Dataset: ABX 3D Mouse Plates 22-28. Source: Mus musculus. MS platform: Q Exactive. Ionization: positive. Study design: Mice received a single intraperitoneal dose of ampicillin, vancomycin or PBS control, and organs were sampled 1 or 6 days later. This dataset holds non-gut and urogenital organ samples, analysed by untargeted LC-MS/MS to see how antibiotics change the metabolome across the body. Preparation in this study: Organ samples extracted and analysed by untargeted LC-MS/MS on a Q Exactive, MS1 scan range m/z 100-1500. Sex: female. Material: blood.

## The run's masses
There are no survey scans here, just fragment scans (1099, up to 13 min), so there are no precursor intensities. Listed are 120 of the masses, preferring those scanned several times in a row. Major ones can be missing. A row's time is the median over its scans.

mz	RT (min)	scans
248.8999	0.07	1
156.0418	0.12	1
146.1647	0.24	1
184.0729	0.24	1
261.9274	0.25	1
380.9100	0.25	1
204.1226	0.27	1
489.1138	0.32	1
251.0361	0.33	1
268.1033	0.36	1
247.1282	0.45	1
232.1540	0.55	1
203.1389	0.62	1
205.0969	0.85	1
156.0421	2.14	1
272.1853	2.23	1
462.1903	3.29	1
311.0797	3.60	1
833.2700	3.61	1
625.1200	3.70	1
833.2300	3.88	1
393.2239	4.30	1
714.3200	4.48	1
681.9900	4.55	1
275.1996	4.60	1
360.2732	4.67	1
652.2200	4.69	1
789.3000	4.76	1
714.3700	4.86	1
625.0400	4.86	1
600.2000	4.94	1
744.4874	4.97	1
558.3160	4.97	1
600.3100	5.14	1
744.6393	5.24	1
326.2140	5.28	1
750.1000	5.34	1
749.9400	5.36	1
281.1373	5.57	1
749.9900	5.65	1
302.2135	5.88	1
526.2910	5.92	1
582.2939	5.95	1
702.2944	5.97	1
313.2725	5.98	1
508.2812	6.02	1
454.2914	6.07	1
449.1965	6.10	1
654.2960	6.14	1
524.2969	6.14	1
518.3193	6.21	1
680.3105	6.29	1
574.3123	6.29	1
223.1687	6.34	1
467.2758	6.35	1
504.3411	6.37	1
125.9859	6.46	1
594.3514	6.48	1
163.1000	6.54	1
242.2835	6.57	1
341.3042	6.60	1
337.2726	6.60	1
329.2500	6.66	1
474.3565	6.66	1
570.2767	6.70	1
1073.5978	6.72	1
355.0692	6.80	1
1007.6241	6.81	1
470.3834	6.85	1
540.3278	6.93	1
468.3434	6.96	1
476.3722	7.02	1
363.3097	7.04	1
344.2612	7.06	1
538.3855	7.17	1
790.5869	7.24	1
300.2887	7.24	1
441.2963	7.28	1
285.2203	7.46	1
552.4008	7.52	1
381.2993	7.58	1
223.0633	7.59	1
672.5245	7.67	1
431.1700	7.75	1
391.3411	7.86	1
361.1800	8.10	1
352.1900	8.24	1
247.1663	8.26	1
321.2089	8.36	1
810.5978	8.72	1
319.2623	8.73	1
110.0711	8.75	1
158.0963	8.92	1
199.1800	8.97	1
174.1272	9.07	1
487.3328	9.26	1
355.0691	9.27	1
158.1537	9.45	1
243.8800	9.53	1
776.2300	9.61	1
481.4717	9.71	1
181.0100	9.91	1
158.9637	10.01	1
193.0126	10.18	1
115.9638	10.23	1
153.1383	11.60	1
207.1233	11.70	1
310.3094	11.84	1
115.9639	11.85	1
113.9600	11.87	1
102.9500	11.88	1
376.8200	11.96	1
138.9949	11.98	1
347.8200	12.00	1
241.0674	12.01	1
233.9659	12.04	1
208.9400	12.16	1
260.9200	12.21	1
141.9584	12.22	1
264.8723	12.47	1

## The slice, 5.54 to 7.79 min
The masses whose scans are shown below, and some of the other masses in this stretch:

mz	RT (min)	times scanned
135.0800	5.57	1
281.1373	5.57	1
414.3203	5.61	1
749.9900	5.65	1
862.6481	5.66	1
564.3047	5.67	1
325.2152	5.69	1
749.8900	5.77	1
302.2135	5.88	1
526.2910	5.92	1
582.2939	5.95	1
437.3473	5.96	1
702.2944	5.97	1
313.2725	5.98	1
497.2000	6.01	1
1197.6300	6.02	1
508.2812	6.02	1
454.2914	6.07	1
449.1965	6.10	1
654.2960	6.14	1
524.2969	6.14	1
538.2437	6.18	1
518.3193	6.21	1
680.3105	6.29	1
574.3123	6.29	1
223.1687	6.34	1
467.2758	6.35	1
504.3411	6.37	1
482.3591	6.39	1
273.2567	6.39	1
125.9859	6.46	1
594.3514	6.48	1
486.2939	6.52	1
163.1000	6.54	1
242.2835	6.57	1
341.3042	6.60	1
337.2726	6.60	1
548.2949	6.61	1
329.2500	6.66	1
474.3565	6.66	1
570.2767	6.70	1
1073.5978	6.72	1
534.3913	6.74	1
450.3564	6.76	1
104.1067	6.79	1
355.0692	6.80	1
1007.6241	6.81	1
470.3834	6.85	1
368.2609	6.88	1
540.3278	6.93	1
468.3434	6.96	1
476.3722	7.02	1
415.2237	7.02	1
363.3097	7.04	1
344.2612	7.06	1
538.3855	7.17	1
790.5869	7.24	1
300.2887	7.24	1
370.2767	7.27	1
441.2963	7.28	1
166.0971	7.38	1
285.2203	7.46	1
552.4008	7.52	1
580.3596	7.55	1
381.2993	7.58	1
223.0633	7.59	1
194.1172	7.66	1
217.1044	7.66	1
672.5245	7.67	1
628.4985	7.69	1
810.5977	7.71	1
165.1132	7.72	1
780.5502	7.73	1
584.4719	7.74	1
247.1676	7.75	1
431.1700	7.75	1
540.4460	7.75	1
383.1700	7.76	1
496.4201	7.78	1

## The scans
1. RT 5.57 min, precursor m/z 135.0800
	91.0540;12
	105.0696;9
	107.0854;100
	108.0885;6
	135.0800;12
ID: The ion is C9H11O+. (p = 1.00). Likely class: Benzene and substituted derivatives.
Assigned peaks:
  91.0540: C7H7+ (C2H4O lost)
  105.0696: C8H9+ (CH2O lost)
  107.0854: C8H11+ (CO lost)
  135.0800: precursor

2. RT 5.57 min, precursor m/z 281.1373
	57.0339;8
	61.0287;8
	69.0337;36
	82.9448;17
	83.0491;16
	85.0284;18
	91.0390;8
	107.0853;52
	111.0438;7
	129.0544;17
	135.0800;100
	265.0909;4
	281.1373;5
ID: The ion is C15H21O5+. (p = 1.00).
Structure candidates for C15H22O6 [M+H-H2O]+, most likely first:
  Cc1ccc(C2OC(CO)C(O)C(C(O)CO)O2)cc1C: 0.27
  Cc1ccc(C2OCC(O)C(C(O)C(O)CO)O2)cc1C: 0.09
  Cc1ccc(C2OCC(O)C(C(O)C(O)CO)O2)c(C)c1: 0.07
  not listed: 0.57
Assigned peaks:
  57.0339: C3H5O+
  61.0287: C2H5O2+
  69.0337: C4H5O+
  83.0491: C5H7O+
  85.0284: C4H5O2+
  91.0390: C3H7O3+
  107.0853: C8H11+
  111.0438: C6H7O2+
  129.0544: C6H9O3+
  135.0800: C9H11O+
  281.1373: precursor

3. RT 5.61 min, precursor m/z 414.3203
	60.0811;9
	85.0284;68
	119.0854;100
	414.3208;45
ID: CAR 16:1;O, C23H43NO5, [M+H]+; acylcarnitine by its class-specific fragments.
Assigned peaks:
  60.0811: C3H10N+
  85.0284: C4H5O2+
  119.0854: C9H11+
  414.3208: precursor

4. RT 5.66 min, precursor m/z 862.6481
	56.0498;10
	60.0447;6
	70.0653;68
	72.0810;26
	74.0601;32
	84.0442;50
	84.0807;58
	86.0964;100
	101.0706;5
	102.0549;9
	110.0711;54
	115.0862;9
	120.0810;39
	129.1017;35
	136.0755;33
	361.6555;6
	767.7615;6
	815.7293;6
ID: Low-mass fragments fit 136.0755 C8H10NO+, 120.0810 C8H10N+, 115.0862 C5H11N2O+, 110.0711 C5H8N3+, 102.0549 C4H8NO2+, 101.0706 C4H9N2O+, 86.0964 C5H12N+, 84.0807 C5H10N+, 84.0442 C4H6NO+, 74.0601 C3H8NO+, 72.0810 C4H10N+, 70.0653 C4H8N+, 60.0447 C2H6NO+, 56.0498 C3H6N+. Possible markers: 136.0755 (tyrosine immonium), 120.0810 (phenylalanine immonium), 110.0711 (histidine immonium).

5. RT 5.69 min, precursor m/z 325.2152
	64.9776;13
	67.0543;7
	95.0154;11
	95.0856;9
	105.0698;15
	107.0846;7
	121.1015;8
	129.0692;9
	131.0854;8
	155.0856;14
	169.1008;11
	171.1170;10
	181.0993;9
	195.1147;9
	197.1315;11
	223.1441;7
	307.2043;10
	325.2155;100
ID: The ion is C22H29O2+. (p = 0.99).
Structure candidates, most likely first:
  Iloprost, CC#CCC(C)C(O)C=CC1C(O)CC2CC(=CCCCC(=O)O)CC21 as [M+H-2H2O]+: 0.09
  C=C1CC2C3=CC=C4C=CCCC4(C)C3CCC2(C)C1(O)C(C)=O as [M+H]+: 0.05
  not listed: 0.86
Assigned peaks:
  67.0543: C5H7+
  95.0856: C7H11+
  105.0698: C8H9+
  107.0846: C8H11+
  121.1015: C9H13+
  129.0692: C10H9+
  131.0854: C10H11+
  155.0856: C12H11+
  169.1008: C13H13+
  171.1170: C13H15+
  197.1315: C15H17+
  307.2043: C22H27O+ (H2O lost)
  325.2155: precursor

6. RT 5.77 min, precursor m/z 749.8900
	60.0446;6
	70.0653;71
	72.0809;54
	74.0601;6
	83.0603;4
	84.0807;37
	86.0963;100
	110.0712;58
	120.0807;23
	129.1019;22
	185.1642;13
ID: Low-mass fragments fit 129.1019 C6H13N2O+, 120.0807 C8H10N+, 110.0712 C5H8N3+, 86.0963 C5H12N+, 84.0807 C5H10N+, 74.0601 C3H8NO+, 72.0809 C4H10N+, 70.0653 C4H8N+, 60.0446 C2H6NO+. Possible markers: 120.0807 (phenylalanine immonium), 110.0712 (histidine immonium), 86.0963 (leucine or isoleucine immonium).

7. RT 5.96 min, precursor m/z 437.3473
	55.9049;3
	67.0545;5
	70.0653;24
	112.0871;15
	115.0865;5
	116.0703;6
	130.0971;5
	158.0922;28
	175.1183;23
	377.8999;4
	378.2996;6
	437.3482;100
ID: Likely formula C24H44N4O3 ([M+H]+, ion C24H45N4O3+). (p = 0.96). Likely class: Carboxylic acids and derivatives.
Assigned peaks:
  67.0545: C5H7+
  70.0653: C4H8N+
  112.0871: C5H10N3+
  115.0865: C5H11N2O+
  116.0703: C5H10NO2+
  130.0971: C5H12N3O+
  158.0922: C6H12N3O2+
  175.1183: C6H15N4O2+
  378.2996: C23H40NO3+ (CH5N3 lost)
  437.3482: precursor

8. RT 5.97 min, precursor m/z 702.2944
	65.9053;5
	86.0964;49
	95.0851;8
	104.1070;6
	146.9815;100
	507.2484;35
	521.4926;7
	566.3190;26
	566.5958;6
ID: Low-mass fragments fit 104.1070 C5H14NO+, 95.0851 C7H11+, 86.0964 C5H12N+. Possible markers: 86.0964 (leucine or isoleucine immonium).

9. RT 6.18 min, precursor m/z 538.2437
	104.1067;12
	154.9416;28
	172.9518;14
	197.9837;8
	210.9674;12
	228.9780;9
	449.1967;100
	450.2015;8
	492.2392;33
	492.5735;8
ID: Neutral losses: CH2O2 to 492.2392. Low-mass fragments fit 104.1067 C5H14NO+.

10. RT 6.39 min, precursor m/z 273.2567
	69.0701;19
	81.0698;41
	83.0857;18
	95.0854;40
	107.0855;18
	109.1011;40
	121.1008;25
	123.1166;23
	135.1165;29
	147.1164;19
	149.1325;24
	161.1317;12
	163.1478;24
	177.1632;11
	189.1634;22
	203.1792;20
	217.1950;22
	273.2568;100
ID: The ion is C20H33+. (p = 1.00).
Assigned peaks:
  69.0701: C5H9+
  81.0698: C6H9+
  83.0857: C6H11+
  95.0854: C7H11+
  107.0855: C8H11+
  109.1011: C8H13+
  121.1008: C9H13+
  123.1166: C9H15+
  135.1165: C10H15+
  147.1164: C11H15+
  149.1325: C11H17+
  161.1317: C12H17+
  163.1478: C12H19+
  177.1632: C13H21+ (C7H12 lost)
  189.1634: C14H21+ (C6H12 lost)
  203.1792: C15H23+ (C5H10 lost)
  217.1950: C16H25+ (C4H8 lost)
  273.2568: precursor

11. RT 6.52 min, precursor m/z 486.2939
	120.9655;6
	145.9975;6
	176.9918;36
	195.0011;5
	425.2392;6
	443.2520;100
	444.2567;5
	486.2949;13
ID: Lipid LPE O-18:2 (C23H46NO6P, [M+Na]+); chains and positions are not fixed. (p = 0.90).
Assigned peaks:
  145.9975: C2H6NNaO3P+
  176.9918: C3H7NaO5P+
  443.2520: C21H41NaO6P+ (C2H5N lost)
  486.2949: precursor

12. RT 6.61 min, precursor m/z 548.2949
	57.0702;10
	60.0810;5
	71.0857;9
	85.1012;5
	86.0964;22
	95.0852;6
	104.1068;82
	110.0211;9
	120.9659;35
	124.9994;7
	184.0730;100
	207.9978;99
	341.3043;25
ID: The ion is C24H48NNaO9P+. (p = 0.93). Likely class: Glycerophospholipids.
Assigned peaks:
  57.0702: C4H9+
  60.0810: C3H10N+
  71.0857: C5H11+
  85.1012: C6H13+
  86.0964: C5H12N+
  95.0852: C7H11+
  104.1068: C5H14NO+
  110.0211: C3H5NNaO2+
  207.9978: C3H8NNaO6P+
  341.3043: C21H41O3+

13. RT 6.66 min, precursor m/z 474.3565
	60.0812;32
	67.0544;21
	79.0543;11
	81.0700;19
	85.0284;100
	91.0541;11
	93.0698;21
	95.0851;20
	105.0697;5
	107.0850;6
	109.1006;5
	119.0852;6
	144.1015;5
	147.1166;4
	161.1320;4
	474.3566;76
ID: The ion is C29H48NO4+. (p = 1.00). Likely class: Fatty Acyls.
Assigned peaks:
  60.0812: C3H10N+
  67.0544: C5H7+
  79.0543: C6H7+
  81.0700: C6H9+
  85.0284: C4H5O2+
  91.0541: C7H7+
  93.0698: C7H9+
  95.0851: C7H11+
  105.0697: C8H9+
  107.0850: C8H11+
  109.1006: C8H13+
  119.0852: C9H11+
  144.1015: C7H14NO2+
  147.1166: C11H15+
  161.1320: C12H17+
  474.3566: precursor

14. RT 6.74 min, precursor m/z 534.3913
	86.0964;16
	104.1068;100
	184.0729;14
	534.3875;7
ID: The ion is C28H57NO6P+. (p = 0.99). Likely class: Glycerophospholipids.
Assigned peaks:
  86.0964: C5H12N+
  104.1068: C5H14NO+
  184.0729: C5H15NO4P+
  534.3875: precursor

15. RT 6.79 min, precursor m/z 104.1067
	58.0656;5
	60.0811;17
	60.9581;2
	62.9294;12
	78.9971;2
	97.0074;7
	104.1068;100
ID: The ion is C5H14NO+. (p = 1.00). Likely class: Organonitrogen compounds. May be an in-source fragment.
Assigned peaks:
  58.0656: C3H8N+ (C2H6O lost)
  60.0811: C3H10N+ (C2H4O lost)
  104.1068: precursor

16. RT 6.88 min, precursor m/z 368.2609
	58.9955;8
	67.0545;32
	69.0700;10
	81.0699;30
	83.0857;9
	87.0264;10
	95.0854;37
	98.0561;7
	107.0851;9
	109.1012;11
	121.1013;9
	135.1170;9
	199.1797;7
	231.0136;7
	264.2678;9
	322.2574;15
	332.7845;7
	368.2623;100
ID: Likely formula C21H37NO2S ([M+H]+, ion C21H38NO2S+). (p = 0.76).
Structure candidates for C21H37NO2S [M+H]+, most likely first:
  CCCCCC=CCC=CCCCCCCCC1NC(C(=O)O)CS1 (in silico): 0.22
  not listed: 0.78
Assigned peaks:
  58.9955: C2H3S+
  67.0545: C5H7+
  69.0700: C5H9+
  81.0699: C6H9+
  83.0857: C6H11+
  87.0264: C4H7S+
  95.0854: C7H11+
  107.0851: C8H11+
  109.1012: C8H13+
  121.1013: C9H13+
  135.1170: C10H15+
  264.2678: C18H34N+
  368.2623: precursor

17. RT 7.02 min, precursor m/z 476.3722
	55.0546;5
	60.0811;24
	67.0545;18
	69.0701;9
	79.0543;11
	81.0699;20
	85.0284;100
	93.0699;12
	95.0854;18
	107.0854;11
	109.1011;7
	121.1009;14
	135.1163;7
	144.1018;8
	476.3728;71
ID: acylcarnitine; CAR 22:4; C29H49NO4; [M+H]+.
Assigned peaks:
  55.0546: C4H7+
  60.0811: C3H10N+
  67.0545: C5H7+
  69.0701: C5H9+
  79.0543: C6H7+
  81.0699: C6H9+
  85.0284: C4H5O2+
  93.0699: C7H9+
  95.0854: C7H11+
  107.0854: C8H11+
  109.1011: C8H13+
  121.1009: C9H13+
  135.1163: C10H15+
  144.1018: C7H14NO2+
  476.3728: precursor

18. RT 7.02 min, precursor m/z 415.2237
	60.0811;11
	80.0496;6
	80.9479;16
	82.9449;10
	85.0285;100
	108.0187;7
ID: Low-mass fragments fit 108.0187 C4H2N3O+, 85.0285 C4H5O2+, 80.0496 C5H6N+, 60.0811 C3H10N+. Possible markers: 85.0285 (the acylcarnitine marker).

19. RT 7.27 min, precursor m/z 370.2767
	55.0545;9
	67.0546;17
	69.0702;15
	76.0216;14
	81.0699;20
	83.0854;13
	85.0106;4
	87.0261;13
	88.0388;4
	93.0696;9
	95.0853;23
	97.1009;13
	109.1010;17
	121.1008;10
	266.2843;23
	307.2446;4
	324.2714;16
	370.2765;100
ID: Tentative composition C21H40NO2S+. (p = 0.66).
Structure candidates for C21H39NO2S [M+H]+, most likely first:
  CCCCCCCCC=CCCCCCCCC1NC(C(=O)O)CS1 (in silico): 0.16
  not listed: 0.84
Assigned peaks:
  55.0545: C4H7+
  67.0546: C5H7+
  69.0702: C5H9+
  76.0216: C2H6NS+
  81.0699: C6H9+
  83.0854: C6H11+
  85.0106: C4H5S+
  87.0261: C4H7S+
  88.0388: C3H6NO2+
  93.0696: C7H9+
  95.0853: C7H11+
  97.1009: C7H13+
  109.1010: C8H13+
  121.1008: C9H13+
  266.2843: C18H36N+
  307.2446: C20H35S+ (CH5NO2 lost)
  324.2714: C20H38NS+ (CH2O2 lost)
  370.2765: precursor

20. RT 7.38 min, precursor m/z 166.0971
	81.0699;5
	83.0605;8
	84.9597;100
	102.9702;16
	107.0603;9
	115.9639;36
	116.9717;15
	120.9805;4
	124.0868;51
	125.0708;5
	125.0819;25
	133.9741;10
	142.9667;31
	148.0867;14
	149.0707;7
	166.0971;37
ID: Tentative composition C8H12N3O+. Some main peaks are unassigned, so the spectrum may be mixed.

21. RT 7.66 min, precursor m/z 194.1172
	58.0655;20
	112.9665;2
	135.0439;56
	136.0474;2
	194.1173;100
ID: Tentatively (4-carboxyphenyl)methyl-trimethylazanium, C[N+](C)(C)Cc1ccc(C(=O)O)cc1 (C11H16NO2, [M]+). (p = 0.58).
Structure candidates for C11H16NO2 [M]+, most likely first:
  (4-carboxyphenyl)methyl-trimethylazanium, C[N+](C)(C)Cc1ccc(C(=O)O)cc1: 0.58
  (3-carboxyphenyl)methyl-trimethylazanium, C[N+](C)(C)Cc1cccc(C(=O)O)c1: 0.06
  not listed: 0.36
Assigned peaks:
  58.0655: C3H8N+
  135.0439: C8H7O2+ (C3H9N lost)
  194.1173: precursor

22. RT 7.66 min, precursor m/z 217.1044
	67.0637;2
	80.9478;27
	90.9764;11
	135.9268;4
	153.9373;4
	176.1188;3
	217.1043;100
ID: Likely inorganic or metal-containing ion. (p = 0.80)

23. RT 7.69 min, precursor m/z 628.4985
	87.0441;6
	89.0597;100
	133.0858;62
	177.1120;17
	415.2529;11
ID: [M+NH4]+ of C32H66O10; a weak lead is CCCCCCCCCCCCCCOCCOCCOCCOCCOCCOCCOCCOCCOCCO or something close to it. (p = 0.66). Likely class: Organooxygen compounds.
Assigned peaks:
  87.0441: C4H7O2+
  89.0597: C4H9O2+
  133.0858: C6H13O3+
  177.1120: C8H17O4+
  415.2529: C18H39O10+

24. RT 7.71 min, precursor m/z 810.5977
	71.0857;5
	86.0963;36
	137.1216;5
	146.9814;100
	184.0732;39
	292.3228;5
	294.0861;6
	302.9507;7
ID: Tentative composition C46H85NO8P+. This spectrum alone may not be enough to confirm it. Some main peaks are unassigned, so the spectrum may be mixed.

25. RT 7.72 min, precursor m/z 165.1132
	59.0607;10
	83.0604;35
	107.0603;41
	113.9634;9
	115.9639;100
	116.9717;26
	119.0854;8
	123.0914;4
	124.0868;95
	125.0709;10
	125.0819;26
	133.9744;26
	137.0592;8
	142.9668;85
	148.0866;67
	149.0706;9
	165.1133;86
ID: Tentative composition C8H13N4+. (p = 0.80).
Assigned peaks:
  59.0607: C2H7N2+
  83.0604: C4H7N2+ (C4H6N2 lost)
  107.0603: C6H7N2+ (C2H6N2 lost)
  123.0914: C7H11N2+ (CH2N2 lost)
  124.0868: C6H10N3+ (C2H3N lost)
  125.0819: C5H9N4+ (C3H4 lost)
  148.0866: C8H10N3+ (NH3 lost)
  165.1133: precursor

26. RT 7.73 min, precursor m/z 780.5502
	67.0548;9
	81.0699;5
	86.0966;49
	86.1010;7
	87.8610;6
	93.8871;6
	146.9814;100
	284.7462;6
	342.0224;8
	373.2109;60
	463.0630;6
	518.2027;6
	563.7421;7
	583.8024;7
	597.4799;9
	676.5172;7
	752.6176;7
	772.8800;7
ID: Likely formula C42H80NO8P ([M+Na]+, ion C42H80NNaO8P+). (p = 0.76). Likely class: Glycerophospholipids.
Assigned peaks:
  67.0548: C5H7+
  81.0699: C6H9+
  86.0966: C5H12N+
  146.9814: C2H5NaO4P+
  373.2109: C17H35NaO5P+

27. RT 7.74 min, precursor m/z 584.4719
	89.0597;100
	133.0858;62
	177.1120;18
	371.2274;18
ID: [M+NH4]+ of C30H62O9; a weak lead is CCCCCCCCCCCCCCOCCOCCOCCOCCOCCOCCOCCOCCO or something close to it. (p = 0.60). Likely class: Organooxygen compounds.
Assigned peaks:
  89.0597: C4H9O2+
  133.0858: C6H13O3+
  177.1120: C8H17O4+
  371.2274: C16H35O9+

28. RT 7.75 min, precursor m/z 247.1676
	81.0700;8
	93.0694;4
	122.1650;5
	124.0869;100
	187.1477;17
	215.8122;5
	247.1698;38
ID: Tentative composition C16H23O2+. A better scan would help confirm this.

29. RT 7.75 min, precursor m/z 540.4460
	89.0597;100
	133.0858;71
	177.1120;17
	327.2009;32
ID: [M+NH4]+ of C28H58O8; a weak lead is CCCCCCCCCCCCCCOCCOCCOCCOCCOCCOCCOCCO or something close to it. (p = 0.61). Likely class: Organooxygen compounds.
Assigned peaks:
  327.2009: C14H31O8+

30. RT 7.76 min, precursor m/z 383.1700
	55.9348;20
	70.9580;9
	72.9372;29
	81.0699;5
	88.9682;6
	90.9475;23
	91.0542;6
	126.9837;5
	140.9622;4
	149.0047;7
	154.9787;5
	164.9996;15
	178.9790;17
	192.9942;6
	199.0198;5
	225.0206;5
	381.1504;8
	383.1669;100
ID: Likely iron adduct ion: FeC13H33N3O6+. (p = 0.82)

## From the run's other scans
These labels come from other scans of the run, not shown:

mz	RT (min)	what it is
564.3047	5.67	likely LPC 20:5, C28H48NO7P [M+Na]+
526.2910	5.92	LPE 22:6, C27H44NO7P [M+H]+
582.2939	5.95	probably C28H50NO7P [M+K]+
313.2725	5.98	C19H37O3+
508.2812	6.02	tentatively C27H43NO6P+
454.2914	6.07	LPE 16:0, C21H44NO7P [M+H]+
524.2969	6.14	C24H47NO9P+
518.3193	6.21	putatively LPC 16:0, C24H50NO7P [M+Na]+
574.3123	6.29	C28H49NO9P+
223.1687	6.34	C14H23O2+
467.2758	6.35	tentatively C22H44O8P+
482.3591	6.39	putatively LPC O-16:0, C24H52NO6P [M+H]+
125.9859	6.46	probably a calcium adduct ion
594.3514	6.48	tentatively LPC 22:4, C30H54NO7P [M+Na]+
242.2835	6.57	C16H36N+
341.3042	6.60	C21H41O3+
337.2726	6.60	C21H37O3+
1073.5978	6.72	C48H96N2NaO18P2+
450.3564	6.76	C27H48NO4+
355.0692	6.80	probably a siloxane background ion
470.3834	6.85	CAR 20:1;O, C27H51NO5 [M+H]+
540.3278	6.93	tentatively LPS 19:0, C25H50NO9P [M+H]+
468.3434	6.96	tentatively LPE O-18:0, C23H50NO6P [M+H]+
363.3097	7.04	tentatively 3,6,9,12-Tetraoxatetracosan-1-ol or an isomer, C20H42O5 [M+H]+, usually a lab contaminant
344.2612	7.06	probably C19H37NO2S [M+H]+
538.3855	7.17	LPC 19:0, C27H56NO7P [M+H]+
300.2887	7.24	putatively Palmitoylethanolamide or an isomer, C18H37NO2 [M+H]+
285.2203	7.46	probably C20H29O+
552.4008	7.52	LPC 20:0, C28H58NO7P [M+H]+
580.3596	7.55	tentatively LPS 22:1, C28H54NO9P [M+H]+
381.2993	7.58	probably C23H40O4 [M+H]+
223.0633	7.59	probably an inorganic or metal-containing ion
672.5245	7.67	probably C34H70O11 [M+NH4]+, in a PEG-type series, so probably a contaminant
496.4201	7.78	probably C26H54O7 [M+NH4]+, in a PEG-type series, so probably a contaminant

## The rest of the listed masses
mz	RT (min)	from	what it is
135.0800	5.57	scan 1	C9H11O+
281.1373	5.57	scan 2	C15H21O5+
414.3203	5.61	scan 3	CAR 16:1;O, C23H43NO5 [M+H]+
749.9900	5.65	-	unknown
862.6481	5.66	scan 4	unknown
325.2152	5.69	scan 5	C22H29O2+
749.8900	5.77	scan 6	unknown
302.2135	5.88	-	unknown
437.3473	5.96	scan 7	probably C24H44N4O3 [M+H]+
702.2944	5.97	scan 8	unknown
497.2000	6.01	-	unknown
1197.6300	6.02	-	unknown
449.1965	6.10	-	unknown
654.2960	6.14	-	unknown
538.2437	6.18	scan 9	unknown
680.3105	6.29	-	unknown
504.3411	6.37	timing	probably [M+Na]+ of the molecule that gives 482.3591 (putatively LPC O-16:0)
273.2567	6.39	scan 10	C20H33+
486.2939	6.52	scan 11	LPE O-18:2, C23H46NO6P [M+Na]+
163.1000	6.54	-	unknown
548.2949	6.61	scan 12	C24H48NNaO9P+
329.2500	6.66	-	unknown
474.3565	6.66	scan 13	C29H48NO4+
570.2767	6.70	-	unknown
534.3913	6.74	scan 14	C28H57NO6P+
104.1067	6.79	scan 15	C5H14NO+
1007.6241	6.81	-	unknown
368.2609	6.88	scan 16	probably C21H37NO2S [M+H]+
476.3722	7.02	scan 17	CAR 22:4, C29H49NO4 [M+H]+
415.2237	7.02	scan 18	unknown
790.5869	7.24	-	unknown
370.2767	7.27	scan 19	tentatively C21H40NO2S+
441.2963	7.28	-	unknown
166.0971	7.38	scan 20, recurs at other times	tentatively C8H12N3O+ (the spectrum may be mixed) (perhaps background, or a peak's tail)
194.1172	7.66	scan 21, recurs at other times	tentatively (4-carboxyphenyl)methyl-trimethylazanium, C11H16NO2 [M]+, usually a lab contaminant (perhaps background, or a peak's tail)
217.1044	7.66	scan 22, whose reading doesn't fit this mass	unknown
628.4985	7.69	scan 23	tentatively CCCCCCCCCCCCCCOCCOCCOCCOCCOCCOCCOCCOCCOCCO or an isomer, C32H66O10 [M+NH4]+, usually a lab contaminant
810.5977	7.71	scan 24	tentatively C46H85NO8P+ (the spectrum may be mixed)
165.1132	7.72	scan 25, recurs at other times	tentatively C8H13N4+ (perhaps background, or a peak's tail)
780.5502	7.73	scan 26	probably C42H80NO8P [M+Na]+
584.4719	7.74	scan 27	tentatively CCCCCCCCCCCCCCOCCOCCOCCOCCOCCOCCOCCOCCO or an isomer, C30H62O9 [M+NH4]+, usually a lab contaminant
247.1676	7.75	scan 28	tentatively C16H23O2+
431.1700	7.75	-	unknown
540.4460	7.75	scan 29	tentatively CCCCCCCCCCCCCCOCCOCCOCCOCCOCCOCCOCCO or an isomer, C28H58O8 [M+NH4]+, usually a lab contaminant
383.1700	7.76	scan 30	probably an iron adduct ion

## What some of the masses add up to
- At 6.39 min, 2 masses probably come from one molecule, putatively LPC O-16:0 (C24H52NO6P): 482.3591 [M+H]+ and 504.3411 [M+Na]+.